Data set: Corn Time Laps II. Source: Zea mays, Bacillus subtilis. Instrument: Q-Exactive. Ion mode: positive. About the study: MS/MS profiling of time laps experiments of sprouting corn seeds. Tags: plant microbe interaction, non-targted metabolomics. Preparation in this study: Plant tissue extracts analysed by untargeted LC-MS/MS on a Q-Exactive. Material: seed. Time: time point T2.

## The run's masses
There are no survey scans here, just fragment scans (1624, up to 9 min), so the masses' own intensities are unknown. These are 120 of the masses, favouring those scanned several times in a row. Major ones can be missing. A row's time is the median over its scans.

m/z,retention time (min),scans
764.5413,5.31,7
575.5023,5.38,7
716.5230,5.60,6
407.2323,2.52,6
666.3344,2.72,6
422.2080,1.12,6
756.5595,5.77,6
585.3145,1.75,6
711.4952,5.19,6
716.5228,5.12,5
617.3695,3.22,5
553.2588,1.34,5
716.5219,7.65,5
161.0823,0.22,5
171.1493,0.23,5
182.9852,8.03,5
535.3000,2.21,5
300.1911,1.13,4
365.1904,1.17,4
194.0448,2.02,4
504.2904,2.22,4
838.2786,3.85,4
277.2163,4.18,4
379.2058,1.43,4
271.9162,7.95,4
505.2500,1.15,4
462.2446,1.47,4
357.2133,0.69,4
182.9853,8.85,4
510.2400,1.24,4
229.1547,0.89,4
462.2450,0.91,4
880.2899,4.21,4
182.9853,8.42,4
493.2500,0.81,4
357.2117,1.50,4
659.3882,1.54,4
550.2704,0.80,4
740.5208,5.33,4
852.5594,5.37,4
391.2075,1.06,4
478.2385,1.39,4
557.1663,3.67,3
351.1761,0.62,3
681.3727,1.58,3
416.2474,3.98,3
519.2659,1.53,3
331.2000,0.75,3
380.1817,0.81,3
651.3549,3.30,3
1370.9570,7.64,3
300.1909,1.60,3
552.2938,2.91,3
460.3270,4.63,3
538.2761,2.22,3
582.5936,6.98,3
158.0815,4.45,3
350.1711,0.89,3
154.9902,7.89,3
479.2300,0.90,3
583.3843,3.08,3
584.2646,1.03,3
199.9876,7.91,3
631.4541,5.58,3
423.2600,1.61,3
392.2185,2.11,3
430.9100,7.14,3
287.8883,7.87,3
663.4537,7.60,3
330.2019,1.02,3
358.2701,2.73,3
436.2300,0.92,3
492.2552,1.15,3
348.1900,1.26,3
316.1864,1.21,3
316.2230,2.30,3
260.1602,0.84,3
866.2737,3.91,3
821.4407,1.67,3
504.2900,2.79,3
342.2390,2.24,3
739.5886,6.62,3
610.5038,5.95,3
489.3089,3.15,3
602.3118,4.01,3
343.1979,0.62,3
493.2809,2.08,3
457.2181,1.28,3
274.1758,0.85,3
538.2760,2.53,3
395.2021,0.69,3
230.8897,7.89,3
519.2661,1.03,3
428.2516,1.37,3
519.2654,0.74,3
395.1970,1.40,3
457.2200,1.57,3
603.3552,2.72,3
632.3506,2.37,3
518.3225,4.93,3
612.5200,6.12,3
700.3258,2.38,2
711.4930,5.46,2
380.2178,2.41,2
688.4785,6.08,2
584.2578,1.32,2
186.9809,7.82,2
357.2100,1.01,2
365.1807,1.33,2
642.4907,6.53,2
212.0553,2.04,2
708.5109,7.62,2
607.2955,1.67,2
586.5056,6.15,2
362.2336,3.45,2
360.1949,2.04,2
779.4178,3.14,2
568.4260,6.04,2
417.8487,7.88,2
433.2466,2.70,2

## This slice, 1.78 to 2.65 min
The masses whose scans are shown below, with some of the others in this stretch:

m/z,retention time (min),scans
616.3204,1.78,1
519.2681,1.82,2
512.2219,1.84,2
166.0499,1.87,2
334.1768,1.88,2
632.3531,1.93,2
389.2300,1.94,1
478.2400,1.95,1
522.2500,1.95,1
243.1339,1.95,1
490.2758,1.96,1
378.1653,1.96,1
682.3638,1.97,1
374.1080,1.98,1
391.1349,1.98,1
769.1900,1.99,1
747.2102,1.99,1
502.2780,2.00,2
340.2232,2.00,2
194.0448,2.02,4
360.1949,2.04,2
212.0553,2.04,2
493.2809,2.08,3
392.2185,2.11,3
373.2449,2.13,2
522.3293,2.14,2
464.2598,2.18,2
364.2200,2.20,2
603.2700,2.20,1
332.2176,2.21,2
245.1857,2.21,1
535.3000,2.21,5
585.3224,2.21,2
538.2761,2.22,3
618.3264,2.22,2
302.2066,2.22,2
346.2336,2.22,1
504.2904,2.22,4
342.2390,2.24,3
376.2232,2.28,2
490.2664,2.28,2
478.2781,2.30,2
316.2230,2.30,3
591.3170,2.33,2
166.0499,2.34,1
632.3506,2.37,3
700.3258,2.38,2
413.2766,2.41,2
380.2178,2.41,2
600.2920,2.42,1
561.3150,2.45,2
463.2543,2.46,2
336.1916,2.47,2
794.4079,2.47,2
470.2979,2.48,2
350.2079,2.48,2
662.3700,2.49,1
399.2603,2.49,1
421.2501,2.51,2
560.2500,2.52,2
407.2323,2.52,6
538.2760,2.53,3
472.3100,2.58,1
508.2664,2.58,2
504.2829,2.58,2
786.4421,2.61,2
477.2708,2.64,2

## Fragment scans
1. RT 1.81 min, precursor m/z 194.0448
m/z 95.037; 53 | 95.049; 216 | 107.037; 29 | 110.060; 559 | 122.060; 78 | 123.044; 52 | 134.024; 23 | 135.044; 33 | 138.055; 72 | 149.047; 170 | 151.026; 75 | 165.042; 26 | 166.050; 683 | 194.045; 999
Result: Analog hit: Coixol | COc1ccc2[nH]c(=O)oc2c1 | [M+H]+ | delta +27.9949 | +CO. Likely C9H7NO4, observed as [M+H]+. Treat the relationship as a lead only.
Fragment ions: 194.045 C9H8NO4+ precursor; 166.050 C8H8NO3+ (CO lost); 151.026 C7H5NO3+•; 138.055 C7H8NO2+ (C2O2 lost); 134.024 C7H4NO2+ (C2H4O2 lost); 123.044 C7H7O2+ (C2HNO2 lost); 122.060 C7H8NO+ (C2O3 lost); 110.060 C6H8NO+ (C3O3 lost); 95.049 C6H7O+ (C3HNO3 lost)

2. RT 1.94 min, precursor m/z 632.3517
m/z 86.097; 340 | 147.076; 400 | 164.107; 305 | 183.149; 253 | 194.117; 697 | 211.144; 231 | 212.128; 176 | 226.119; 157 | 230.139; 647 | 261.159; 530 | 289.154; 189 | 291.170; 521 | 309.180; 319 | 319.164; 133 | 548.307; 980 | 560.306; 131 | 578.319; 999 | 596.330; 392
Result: Tentative composition C28H50N5O11+. This scan alone may not settle the call.
Fragment ions: 596.330 C28H46N5O9+ (2 H2O lost); 578.319 C28H44N5O8+ (3 H2O lost); 319.164 C17H23N2O4+; 309.180 C16H25N2O4+; 291.170 C16H23N2O3+; 289.154 C16H21N2O3+; 261.159 C15H21N2O2+; 226.119 C10H16N3O3+; 212.128 C11H18NO3+; 211.144 C11H19N2O2+; 194.117 C11H16NO2+; 183.149 C10H19N2O+; 164.107 C10H14NO+; 147.076 C5H11N2O3+; 86.097 C5H12N+

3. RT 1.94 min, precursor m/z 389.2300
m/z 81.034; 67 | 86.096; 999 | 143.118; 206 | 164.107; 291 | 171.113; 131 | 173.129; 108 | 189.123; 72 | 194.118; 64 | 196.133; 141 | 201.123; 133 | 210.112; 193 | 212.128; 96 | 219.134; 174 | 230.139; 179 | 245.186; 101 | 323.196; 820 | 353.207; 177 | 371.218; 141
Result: Tentative composition C18H33N2O7+.
Fragment ions: 371.218 C18H31N2O6+ (H2O lost); 353.207 C18H29N2O5+ (2 H2O lost); 323.196 C17H27N2O4+; 245.186 C12H25N2O3+; 230.139 C11H20NO4+; 219.134 C9H19N2O4+; 212.128 C11H18NO3+; 210.112 C11H16NO3+; 201.123 C9H17N2O3+; 196.133 C11H18NO2+; 194.118 C11H16NO2+; 189.123 C8H17N2O3+; 173.129 C8H17N2O2+; 171.113 C8H15N2O2+; 164.107 C10H14NO+; 143.118 C7H15N2O+; 86.096 C5H12N+; 81.034 C5H5O+

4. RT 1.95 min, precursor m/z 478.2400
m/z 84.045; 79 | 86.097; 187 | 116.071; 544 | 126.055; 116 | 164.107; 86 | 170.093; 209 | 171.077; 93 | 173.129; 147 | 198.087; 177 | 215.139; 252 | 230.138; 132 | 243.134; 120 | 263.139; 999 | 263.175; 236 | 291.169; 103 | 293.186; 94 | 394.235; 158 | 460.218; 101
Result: C20H36N3O10+; most likely C20H35N3O10 as [M+H]+. No structure assigned. This scan alone may not settle the call.
Fragment ions: 293.186 C16H25N2O3+; 263.175 C15H23N2O2+; 243.134 C11H19N2O4+; 230.138 C11H20NO4+; 215.139 C10H19N2O3+; 198.087 C8H12N3O3+; 173.129 C8H17N2O2+; 171.077 C7H11N2O3+; 170.093 C7H12N3O2+; 164.107 C10H14NO+; 126.055 C6H8NO2+; 116.071 C5H10NO2+; 86.097 C5H12N+; 84.045 C4H6NO+

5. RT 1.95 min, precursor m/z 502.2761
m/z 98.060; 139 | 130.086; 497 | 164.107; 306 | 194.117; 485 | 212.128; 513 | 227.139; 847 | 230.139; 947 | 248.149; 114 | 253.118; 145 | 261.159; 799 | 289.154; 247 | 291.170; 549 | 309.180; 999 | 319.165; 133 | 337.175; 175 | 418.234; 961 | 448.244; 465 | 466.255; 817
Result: Tentative composition C23H40N3O9+.
Fragment ions: 466.255 C23H36N3O7+ (2 H2O lost); 448.244 C23H34N3O6+ (3 H2O lost); 418.234 C22H32N3O5+; 337.175 C17H25N2O5+; 309.180 C16H25N2O4+; 291.170 C16H23N2O3+; 261.159 C15H21N2O2+; 253.118 C12H17N2O4+; 248.149 C11H22NO5+; 230.139 C11H20NO4+; 227.139 C11H19N2O3+; 212.128 C11H18NO3+; 194.117 C11H16NO2+; 164.107 C10H14NO+; 130.086 C6H12NO2+; 98.060 C5H8NO+

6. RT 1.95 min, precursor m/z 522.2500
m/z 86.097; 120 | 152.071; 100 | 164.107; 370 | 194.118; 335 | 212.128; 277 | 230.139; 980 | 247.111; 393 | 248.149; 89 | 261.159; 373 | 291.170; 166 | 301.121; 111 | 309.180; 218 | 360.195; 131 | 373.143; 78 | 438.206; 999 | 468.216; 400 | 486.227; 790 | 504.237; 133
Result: C22H40N3O9S+; most likely C22H39N3O9S as [M+H]+. No structure assigned. Class: Carboxylic acids and derivatives.
Possible structures for C22H39N3O9S [M+H]+ (probability): CSCCC(NC(=O)C1CCCN1C(=O)C(CC(C)C)NCC(=O)C(O)C(O)C(O)CO)C(=O)O (in silico): 0.13; CCC(C)C(NCC(=O)C(O)C(O)C(O)CO)C(=O)N1CCCC1C(=O)NC(CCSC)C(=O)O (in silico): 0.03; other: 0.84
Fragment ions: 504.237 C22H38N3O8S+ (H2O lost); 486.227 C22H36N3O7S+ (2 H2O lost); 468.216 C22H34N3O6S+ (3 H2O lost); 438.206 C21H32N3O5S+; 373.143 C16H25N2O6S+; 360.195 C16H30N3O4S+; 309.180 C16H25N2O4+; 301.121 C13H21N2O4S+; 291.170 C16H23N2O3+; 261.159 C15H21N2O2+; 248.149 C11H22NO5+; 230.139 C11H20NO4+; 212.128 C11H18NO3+; 194.118 C11H16NO2+; 164.107 C10H14NO+; 152.071 C8H10NO2+; 86.097 C5H12N+

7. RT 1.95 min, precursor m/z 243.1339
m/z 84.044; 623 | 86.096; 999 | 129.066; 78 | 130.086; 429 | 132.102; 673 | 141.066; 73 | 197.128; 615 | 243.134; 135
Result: Composition C11H19N2O4+; not identified further.
Fragment ions: 243.134 C11H19N2O4+ precursor; 197.128 C10H17N2O2+ (CH2O2 lost); 141.066 C6H9N2O2+; 132.102 C6H14NO2+; 130.086 C6H12NO2+; 129.066 C5H9N2O2+; 86.096 C5H12N+; 84.044 C4H6NO+

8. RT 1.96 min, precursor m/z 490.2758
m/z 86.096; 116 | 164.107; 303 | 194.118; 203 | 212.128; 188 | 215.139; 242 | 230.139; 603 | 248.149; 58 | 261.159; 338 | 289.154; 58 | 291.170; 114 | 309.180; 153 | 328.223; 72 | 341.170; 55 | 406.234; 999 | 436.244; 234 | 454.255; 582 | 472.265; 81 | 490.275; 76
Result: C22H40N3O9+; most likely C22H39N3O9 as [M+H]+. No structure assigned. Class: Carboxylic acids and derivatives.
Fragment ions: 490.275 C22H40N3O9+ precursor; 472.265 C22H38N3O8+ (H2O lost); 454.255 C22H36N3O7+ (2 H2O lost); 436.244 C22H34N3O6+ (3 H2O lost); 406.234 C21H32N3O5+; 341.170 C16H25N2O6+; 328.223 C16H30N3O4+; 309.180 C16H25N2O4+; 261.159 C15H21N2O2+; 248.149 C11H22NO5+; 230.139 C11H20NO4+; 215.139 C10H19N2O3+; 212.128 C11H18NO3+; 194.118 C11H16NO2+; 164.107 C10H14NO+; 86.096 C5H12N+

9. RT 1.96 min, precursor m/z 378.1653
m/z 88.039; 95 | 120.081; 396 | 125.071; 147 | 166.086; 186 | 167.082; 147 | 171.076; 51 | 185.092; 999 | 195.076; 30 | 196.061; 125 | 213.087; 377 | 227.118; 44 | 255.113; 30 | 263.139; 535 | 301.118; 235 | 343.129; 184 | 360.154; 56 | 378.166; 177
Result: Tentatively Asp-Pro-Phe, NC(CC(=O)O)C(=O)N1CCCC1C(=O)NC(Cc1ccccc1)C(=O)O or a related isomer (C18H23N3O6, [M+H]+). Class: Polypeptides.
Fragment ions: 378.166 C18H24N3O6+ precursor; 360.154 C18H22N3O5+ (H2O lost); 343.129 C18H19N2O5+ (H2O + NH3 lost); 301.118 C16H17N2O4+ (C2H7NO2 lost); 263.139 C14H19N2O3+; 227.118 C14H15N2O+; 213.087 C9H13N2O4+; 196.061 C9H10NO4+; 185.092 C8H13N2O3+; 171.076 C7H11N2O3+; 167.082 C8H11N2O2+; 166.086 C9H12NO2+; 125.071 C6H9N2O+; 120.081 C8H10N+; 88.039 C3H6NO2+

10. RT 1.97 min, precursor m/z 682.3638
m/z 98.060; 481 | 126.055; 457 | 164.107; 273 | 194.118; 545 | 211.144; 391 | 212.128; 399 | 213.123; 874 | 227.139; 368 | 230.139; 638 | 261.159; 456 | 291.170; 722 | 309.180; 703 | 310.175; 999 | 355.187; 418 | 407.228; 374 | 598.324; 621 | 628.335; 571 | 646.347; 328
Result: Precursor loses 3 H2O to 628.335. No formula scored well. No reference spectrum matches.

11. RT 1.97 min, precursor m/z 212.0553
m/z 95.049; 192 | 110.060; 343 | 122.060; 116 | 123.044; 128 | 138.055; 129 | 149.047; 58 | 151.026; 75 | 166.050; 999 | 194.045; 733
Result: Composition C9H10NO5+; not identified further. Class: Benzoxazines.
Fragment ions: 194.045 C9H8NO4+ (H2O lost); 166.050 C8H8NO3+ (CH2O2 lost); 138.055 C7H8NO2+ (C2H2O3 lost); 123.044 C7H7O2+ (C2H3NO3 lost); 122.060 C7H8NO+ (C2H2O4 lost); 110.060 C6H8NO+; 95.049 C6H7O+

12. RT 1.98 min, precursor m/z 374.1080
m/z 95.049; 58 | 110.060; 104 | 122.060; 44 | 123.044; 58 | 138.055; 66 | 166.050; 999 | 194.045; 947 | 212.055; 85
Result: [M+H]+ of C15H19NO10. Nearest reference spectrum DIMBOA + O-Hex, COc1ccc2c(c1)OC(OC1OC(CO)C(O)C(O)C1O)C(=O)N2O; the fit is partial, so an isomer is as likely. Belongs to Organic oxygen compounds > Organooxygen compounds.
Fragment ions: 212.055 C9H10NO5+; 194.045 C9H8NO4+; 166.050 C8H8NO3+; 138.055 C7H8NO2+; 122.060 C7H8NO+; 110.060 C6H8NO+; 95.049 C6H7O+

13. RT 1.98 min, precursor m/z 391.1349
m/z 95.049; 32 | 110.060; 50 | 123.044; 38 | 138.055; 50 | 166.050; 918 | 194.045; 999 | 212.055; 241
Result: Elutes with scan 12, and together they fit one molecule, C15H19NO10, as [M+H]+ there and [M+NH4]+ here. [M+NH4]+ of C15H19NO10; probably DIMBOA + O-Hex, COc1ccc2c(c1)OC(OC1OC(CO)C(O)C(O)C1O)C(=O)N2O or a near isomer. Class: Organooxygen compounds.
Fragment ions: 212.055 C9H10NO5+; 194.045 C9H8NO4+; 166.050 C8H8NO3+; 138.055 C7H8NO2+; 110.060 C6H8NO+

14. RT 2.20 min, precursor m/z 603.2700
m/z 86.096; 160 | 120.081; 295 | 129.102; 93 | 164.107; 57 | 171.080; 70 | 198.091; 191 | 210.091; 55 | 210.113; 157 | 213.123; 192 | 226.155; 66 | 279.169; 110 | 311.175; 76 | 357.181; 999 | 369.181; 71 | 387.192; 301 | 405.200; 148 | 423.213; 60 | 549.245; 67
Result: Low-mass fragments fit 120.081 C8H10N+, 86.096 C5H12N+. Commonly read as 120.081 (phenylalanine immonium), 86.096 (leucine or isoleucine immonium), though other structures fit. No formula scored well. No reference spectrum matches.

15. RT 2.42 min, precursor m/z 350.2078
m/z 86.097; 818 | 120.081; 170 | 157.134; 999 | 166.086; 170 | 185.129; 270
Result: [M+H]+ of C18H27N3O4; probably Ile-Ala-Phe, CCC(C)C(N)C(=O)NC(C)C(=O)NC(Cc1ccccc1)C(=O)O or a near isomer. Class: Polypeptides.
Fragment ions: 185.129 C9H17N2O2+; 166.086 C9H12NO2+; 157.134 C8H17N2O+; 120.081 C8H10N+; 86.097 C5H12N+

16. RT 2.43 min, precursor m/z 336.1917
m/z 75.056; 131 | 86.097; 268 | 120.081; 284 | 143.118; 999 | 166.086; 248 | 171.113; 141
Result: C17H26N3O4+; most likely C17H25N3O4 as [M+H]+. No structure assigned.
Possible structures for C17H25N3O4 [M+H]+ (probability): Gly-Ile-Phe, CCC(C)C(NC(=O)CN)C(=O)NC(Cc1ccccc1)C(=O)O: 0.22; Gly-Leu-Phe, CC(C)CC(NC(=O)CN)C(=O)NC(Cc1ccccc1)C(=O)O: 0.19; other: 0.59
Fragment ions: 171.113 C8H15N2O2+; 166.086 C9H12NO2+; 143.118 C7H15N2O+; 120.081 C8H10N+; 86.097 C5H12N+; 75.056 C2H7N2O+

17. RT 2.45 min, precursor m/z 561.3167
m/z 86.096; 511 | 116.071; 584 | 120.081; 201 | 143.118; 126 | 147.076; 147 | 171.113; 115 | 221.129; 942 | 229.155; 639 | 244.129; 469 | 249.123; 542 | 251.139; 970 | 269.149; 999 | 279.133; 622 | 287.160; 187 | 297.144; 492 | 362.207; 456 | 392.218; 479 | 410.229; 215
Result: Low-mass fragments fit 120.081 C8H10N+, 116.071 C5H10NO2+, 86.096 C5H12N+. Commonly read as 120.081 (phenylalanine immonium), 86.096 (leucine or isoleucine immonium), though other structures fit. Ranked ion formulas (unconfirmed): C30H45N2O8+ 0.10. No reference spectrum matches.

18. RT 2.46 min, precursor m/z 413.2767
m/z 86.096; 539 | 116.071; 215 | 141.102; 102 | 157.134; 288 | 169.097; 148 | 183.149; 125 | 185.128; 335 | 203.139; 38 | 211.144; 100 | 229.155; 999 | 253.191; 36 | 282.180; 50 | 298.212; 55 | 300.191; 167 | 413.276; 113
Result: Tentatively CCC(C)C(N)C(=O)NC(CC(C)C)C(=O)NC(C)C(=O)N1CCCC1C(=O)O or a related isomer (C20H36N4O5, [M+H]+).
Fragment ions: 413.276 C20H37N4O5+ precursor; 300.191 C14H26N3O4+; 298.212 C15H28N3O3+; 282.180 C14H24N3O3+; 229.155 C11H21N2O3+; 211.144 C11H19N2O2+; 185.128 C9H17N2O2+; 183.149 C10H19N2O+; 169.097 C8H13N2O2+; 157.134 C8H17N2O+; 141.102 C7H13N2O+; 116.071 C5H10NO2+; 86.096 C5H12N+

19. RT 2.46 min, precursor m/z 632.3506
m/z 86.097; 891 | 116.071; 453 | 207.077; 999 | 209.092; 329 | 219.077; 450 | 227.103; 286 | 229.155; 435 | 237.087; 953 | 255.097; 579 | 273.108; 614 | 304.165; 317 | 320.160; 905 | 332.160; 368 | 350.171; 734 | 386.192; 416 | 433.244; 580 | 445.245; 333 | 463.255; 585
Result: C28H50N5O11+; most likely C28H49N5O11 as [M+H]+. No structure assigned. This scan alone may not settle the call.
Fragment ions: 463.255 C22H39O10+; 445.245 C22H37O9+; 433.244 C21H37O9+; 386.192 C17H28N3O7+; 350.171 C17H24N3O5+; 332.160 C17H22N3O4+; 320.160 C16H22N3O4+; 304.165 C16H22N3O3+; 273.108 C11H17N2O6+; 255.097 C11H15N2O5+; 237.087 C11H13N2O4+; 229.155 C11H21N2O3+; 227.103 C10H15N2O4+; 219.077 C11H11N2O3+; 209.092 C10H13N2O3+; 207.077 C10H11N2O3+; 116.071 C5H10NO2+; 86.097 C5H12N+

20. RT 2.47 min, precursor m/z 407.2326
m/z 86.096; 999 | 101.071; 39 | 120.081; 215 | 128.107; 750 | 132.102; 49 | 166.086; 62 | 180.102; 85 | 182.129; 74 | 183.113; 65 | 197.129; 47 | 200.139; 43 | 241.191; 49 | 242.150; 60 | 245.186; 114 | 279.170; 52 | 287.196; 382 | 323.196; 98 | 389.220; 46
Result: Low-mass fragments fit 120.081 C8H10N+, 86.096 C5H12N+. Commonly read as 120.081 (phenylalanine immonium), 86.096 (leucine or isoleucine immonium), though other structures fit. Ranked ion formulas (unconfirmed): C17H35N4O5S+ 0.27. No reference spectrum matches.

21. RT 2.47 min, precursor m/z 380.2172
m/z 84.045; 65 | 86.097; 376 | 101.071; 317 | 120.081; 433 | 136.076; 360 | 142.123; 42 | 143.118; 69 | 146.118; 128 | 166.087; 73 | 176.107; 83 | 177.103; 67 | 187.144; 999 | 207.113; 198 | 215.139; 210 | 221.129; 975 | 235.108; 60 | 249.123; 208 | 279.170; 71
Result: C19H30N3O5+; most likely C19H29N3O5 as [M+H]+. No structure assigned. Class: Polypeptides.
Possible structures for C19H29N3O5 [M+H]+ (probability): Thr-Phe-Ile, CCC(C)C(NC(=O)C(Cc1ccccc1)NC(=O)C(N)C(C)O)C(=O)O: 0.16; Thr-Phe-Leu, CC(C)CC(NC(=O)C(Cc1ccccc1)NC(=O)C(N)C(C)O)C(=O)O: 0.05; other: 0.79
Fragment ions: 279.170 C15H23N2O3+; 249.123 C13H17N2O3+; 235.108 C12H15N2O3+; 221.129 C12H17N2O2+; 215.139 C10H19N2O3+; 207.113 C11H15N2O2+; 187.144 C9H19N2O2+; 177.103 C10H13N2O+; 176.107 C11H14NO+; 166.087 C9H12NO2+; 146.118 C7H16NO2+; 143.118 C7H15N2O+; 142.123 C8H16NO+; 136.076 C8H10NO+; 120.081 C8H10N+; 101.071 C4H9N2O+; 86.097 C5H12N+; 84.045 C4H6NO+

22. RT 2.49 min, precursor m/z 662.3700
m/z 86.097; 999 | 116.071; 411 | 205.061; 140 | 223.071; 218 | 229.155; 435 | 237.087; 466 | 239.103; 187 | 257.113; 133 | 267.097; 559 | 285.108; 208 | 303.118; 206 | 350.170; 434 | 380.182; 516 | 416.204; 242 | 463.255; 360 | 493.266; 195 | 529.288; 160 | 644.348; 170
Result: Low-mass fragments fit 116.071 C5H10NO2+, 86.097 C5H12N+. Commonly read as 86.097 (leucine or isoleucine immonium), though other structures fit. No formula scored well. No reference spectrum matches.

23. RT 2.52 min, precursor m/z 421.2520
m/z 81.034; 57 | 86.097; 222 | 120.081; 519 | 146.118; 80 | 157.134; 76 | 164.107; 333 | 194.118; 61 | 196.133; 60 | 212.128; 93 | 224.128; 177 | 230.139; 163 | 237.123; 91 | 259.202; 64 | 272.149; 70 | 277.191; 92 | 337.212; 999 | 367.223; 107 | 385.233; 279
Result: Tentative composition C19H37N2O8+.
Possible structures for C19H36N2O8 [M+H]+ (probability): COC(=O)C(CC(C)C)NC(=O)C(CC(C)C)NCC(=O)C(O)C(O)C(O)CO (in silico): 0.15; other: 0.85
Fragment ions: 385.233 C19H33N2O6+ (2 H2O lost); 367.223 C19H31N2O5+ (3 H2O lost); 337.212 C18H29N2O4+; 277.191 C16H25N2O2+; 272.149 C13H22NO5+; 259.202 C13H27N2O3+; 230.139 C11H20NO4+; 224.128 C12H18NO3+; 212.128 C11H18NO3+; 196.133 C11H18NO2+; 194.118 C11H16NO2+; 164.107 C10H14NO+; 157.134 C8H17N2O+; 146.118 C7H16NO2+; 120.081 C8H10N+; 86.097 C5H12N+; 81.034 C5H5O+

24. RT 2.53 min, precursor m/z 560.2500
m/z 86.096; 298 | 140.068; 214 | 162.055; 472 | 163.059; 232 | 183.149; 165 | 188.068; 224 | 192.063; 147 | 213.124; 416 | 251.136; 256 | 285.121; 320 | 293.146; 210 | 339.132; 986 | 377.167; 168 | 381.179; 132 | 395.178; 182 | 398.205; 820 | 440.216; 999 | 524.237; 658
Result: Low-mass fragments fit 86.096 C5H12N+. Commonly read as 86.096 (leucine or isoleucine immonium), though other structures fit. No formula scored well. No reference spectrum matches.

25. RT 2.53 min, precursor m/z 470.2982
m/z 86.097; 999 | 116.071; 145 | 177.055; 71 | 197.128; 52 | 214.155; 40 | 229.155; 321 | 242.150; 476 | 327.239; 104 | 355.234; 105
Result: C22H40N5O6+; most likely C22H39N5O6 as [M+H]+. No structure assigned.
Fragment ions: 355.234 C17H31N4O4+; 327.239 C16H31N4O3+; 242.150 C11H20N3O3+; 229.155 C11H21N2O3+; 214.155 C10H20N3O2+; 197.128 C10H17N2O2+; 177.055 C10H9O3+; 116.071 C5H10NO2+; 86.097 C5H12N+

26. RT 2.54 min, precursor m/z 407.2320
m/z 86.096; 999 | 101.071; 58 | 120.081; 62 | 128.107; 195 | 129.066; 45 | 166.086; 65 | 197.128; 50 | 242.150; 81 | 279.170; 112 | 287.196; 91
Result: Low-mass fragments fit 120.081 C8H10N+, 101.071 C4H9N2O+, 86.096 C5H12N+. Commonly read as 86.096 (leucine or isoleucine immonium), though other structures fit. Ranked ion formulas (unconfirmed): C17H35N4O5S+ 0.31. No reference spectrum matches.

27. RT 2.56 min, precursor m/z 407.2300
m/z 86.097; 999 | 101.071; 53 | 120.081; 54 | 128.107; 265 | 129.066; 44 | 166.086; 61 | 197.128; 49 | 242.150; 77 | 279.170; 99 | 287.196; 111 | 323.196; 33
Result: Tentative composition C20H31N4O5+. This scan alone may not settle the call.
Possible structures for C20H30N4O5 [M+H]+ (probability): Gln-Leu-Phe, CC(C)CC(NC(=O)C(N)CCC(N)=O)C(=O)NC(Cc1ccccc1)C(=O)O: 0.27; Gln-Ile-Phe, CCC(C)C(NC(=O)C(N)CCC(N)=O)C(=O)NC(Cc1ccccc1)C(=O)O: 0.07; other: 0.66
Fragment ions: 287.196 C14H27N2O4+; 279.170 C15H23N2O3+; 242.150 C11H20N3O3+; 197.128 C10H17N2O2+; 166.086 C9H12NO2+; 129.066 C5H9N2O2+; 128.107 C7H14NO+; 120.081 C8H10N+; 101.071 C4H9N2O+; 86.097 C5H12N+

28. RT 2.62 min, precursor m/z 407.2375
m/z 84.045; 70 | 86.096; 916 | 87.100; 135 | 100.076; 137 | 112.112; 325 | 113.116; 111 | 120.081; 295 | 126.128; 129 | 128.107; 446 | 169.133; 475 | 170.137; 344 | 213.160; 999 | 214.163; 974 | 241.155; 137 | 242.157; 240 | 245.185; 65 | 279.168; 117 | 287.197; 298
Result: Tentative composition C21H32N3O5+. The selected precursor is its M+1 isotope peak.

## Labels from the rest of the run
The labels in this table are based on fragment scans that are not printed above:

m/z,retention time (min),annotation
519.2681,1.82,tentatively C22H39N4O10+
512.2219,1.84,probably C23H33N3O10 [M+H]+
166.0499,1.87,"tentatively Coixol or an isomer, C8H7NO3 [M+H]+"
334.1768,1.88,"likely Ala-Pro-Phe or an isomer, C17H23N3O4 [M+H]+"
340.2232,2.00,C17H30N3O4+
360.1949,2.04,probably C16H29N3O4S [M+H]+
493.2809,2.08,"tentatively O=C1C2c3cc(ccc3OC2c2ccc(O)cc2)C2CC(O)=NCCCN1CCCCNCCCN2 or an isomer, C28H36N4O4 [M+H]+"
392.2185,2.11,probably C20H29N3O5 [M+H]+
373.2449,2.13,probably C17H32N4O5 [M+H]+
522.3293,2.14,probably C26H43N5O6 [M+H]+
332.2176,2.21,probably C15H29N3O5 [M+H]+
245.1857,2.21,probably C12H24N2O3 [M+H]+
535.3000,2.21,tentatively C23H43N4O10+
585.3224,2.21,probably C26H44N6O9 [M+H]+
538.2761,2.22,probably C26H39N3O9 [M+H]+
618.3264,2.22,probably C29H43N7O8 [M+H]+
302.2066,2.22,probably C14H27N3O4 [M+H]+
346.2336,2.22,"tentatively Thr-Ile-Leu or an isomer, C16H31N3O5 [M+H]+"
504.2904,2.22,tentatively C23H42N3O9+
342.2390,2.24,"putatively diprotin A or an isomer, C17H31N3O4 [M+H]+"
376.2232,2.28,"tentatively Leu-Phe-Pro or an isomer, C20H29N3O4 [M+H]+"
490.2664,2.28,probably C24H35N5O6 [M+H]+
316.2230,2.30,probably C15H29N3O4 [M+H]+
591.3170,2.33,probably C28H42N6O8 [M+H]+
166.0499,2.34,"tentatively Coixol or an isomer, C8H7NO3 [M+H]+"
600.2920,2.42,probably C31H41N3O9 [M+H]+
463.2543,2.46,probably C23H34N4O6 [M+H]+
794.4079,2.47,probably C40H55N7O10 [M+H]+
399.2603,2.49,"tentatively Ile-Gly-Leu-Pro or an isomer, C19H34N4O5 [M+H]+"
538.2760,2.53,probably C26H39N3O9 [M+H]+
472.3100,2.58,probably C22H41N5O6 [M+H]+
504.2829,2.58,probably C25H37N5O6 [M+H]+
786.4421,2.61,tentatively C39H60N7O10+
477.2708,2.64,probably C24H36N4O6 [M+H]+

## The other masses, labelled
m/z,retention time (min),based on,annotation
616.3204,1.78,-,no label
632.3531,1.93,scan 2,tentatively C28H50N5O11+
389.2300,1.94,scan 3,tentatively C18H33N2O7+
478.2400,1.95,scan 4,probably C20H35N3O10 [M+H]+
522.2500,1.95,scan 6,probably C22H39N3O9S [M+H]+
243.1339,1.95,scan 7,C11H19N2O4+
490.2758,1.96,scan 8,probably C22H39N3O9 [M+H]+
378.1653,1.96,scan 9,"tentatively Asp-Pro-Phe or an isomer, C18H23N3O6 [M+H]+"
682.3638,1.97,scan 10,no label
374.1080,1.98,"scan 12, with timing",probably [M+H]+ of the molecule that gives 391.1349 (likely DIMBOA + O-Hex or an isomer)
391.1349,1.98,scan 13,"likely DIMBOA + O-Hex or an isomer, C15H19NO10 [M+NH4]+"
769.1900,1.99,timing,probably [2M+Na]+ of the molecule that gives 391.1349 (likely DIMBOA + O-Hex or an isomer)
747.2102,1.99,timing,probably [2M+H]+ of the molecule that gives 391.1349 (likely DIMBOA + O-Hex or an isomer)
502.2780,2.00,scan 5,tentatively C23H40N3O9+
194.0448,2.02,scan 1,probably C9H7NO4 [M+H]+
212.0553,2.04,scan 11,C9H10NO5+
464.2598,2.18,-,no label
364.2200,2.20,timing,probably [M+Na]+ of the molecule that gives 342.2390 (putatively diprotin A or an isomer)
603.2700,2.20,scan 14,no label
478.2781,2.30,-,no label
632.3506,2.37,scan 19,probably C28H49N5O11 [M+H]+
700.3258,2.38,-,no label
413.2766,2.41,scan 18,"tentatively CCC(C)C(N)C(=O)NC(CC(C)C)C(=O)NC(C)C(=O)N1CCCC1C(=O)O or an isomer, C20H36N4O5 [M+H]+"
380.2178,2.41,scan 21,probably C19H29N3O5 [M+H]+
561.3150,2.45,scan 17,no label
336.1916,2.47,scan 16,probably C17H25N3O4 [M+H]+
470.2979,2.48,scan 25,probably C22H39N5O6 [M+H]+
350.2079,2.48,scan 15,"likely Ile-Ala-Phe or an isomer, C18H27N3O4 [M+H]+"
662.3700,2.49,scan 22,no label
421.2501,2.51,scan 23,tentatively C19H37N2O8+
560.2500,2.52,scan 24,no label
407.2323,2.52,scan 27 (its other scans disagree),tentatively C20H31N4O5+
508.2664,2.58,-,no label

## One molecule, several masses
- At 1.98 min, 4 masses probably come from one molecule, likely DIMBOA + O-Hex or an isomer (C15H19NO10): 391.1349 [M+NH4]+, 374.1080 [M+H]+, 747.2102 [2M+H]+ and 769.1900 [2M+Na]+.
- At 2.24 min, 2 masses probably come from one molecule, putatively diprotin A or an isomer (C17H31N3O4): 342.2390 [M+H]+ and 364.2200 [M+Na]+.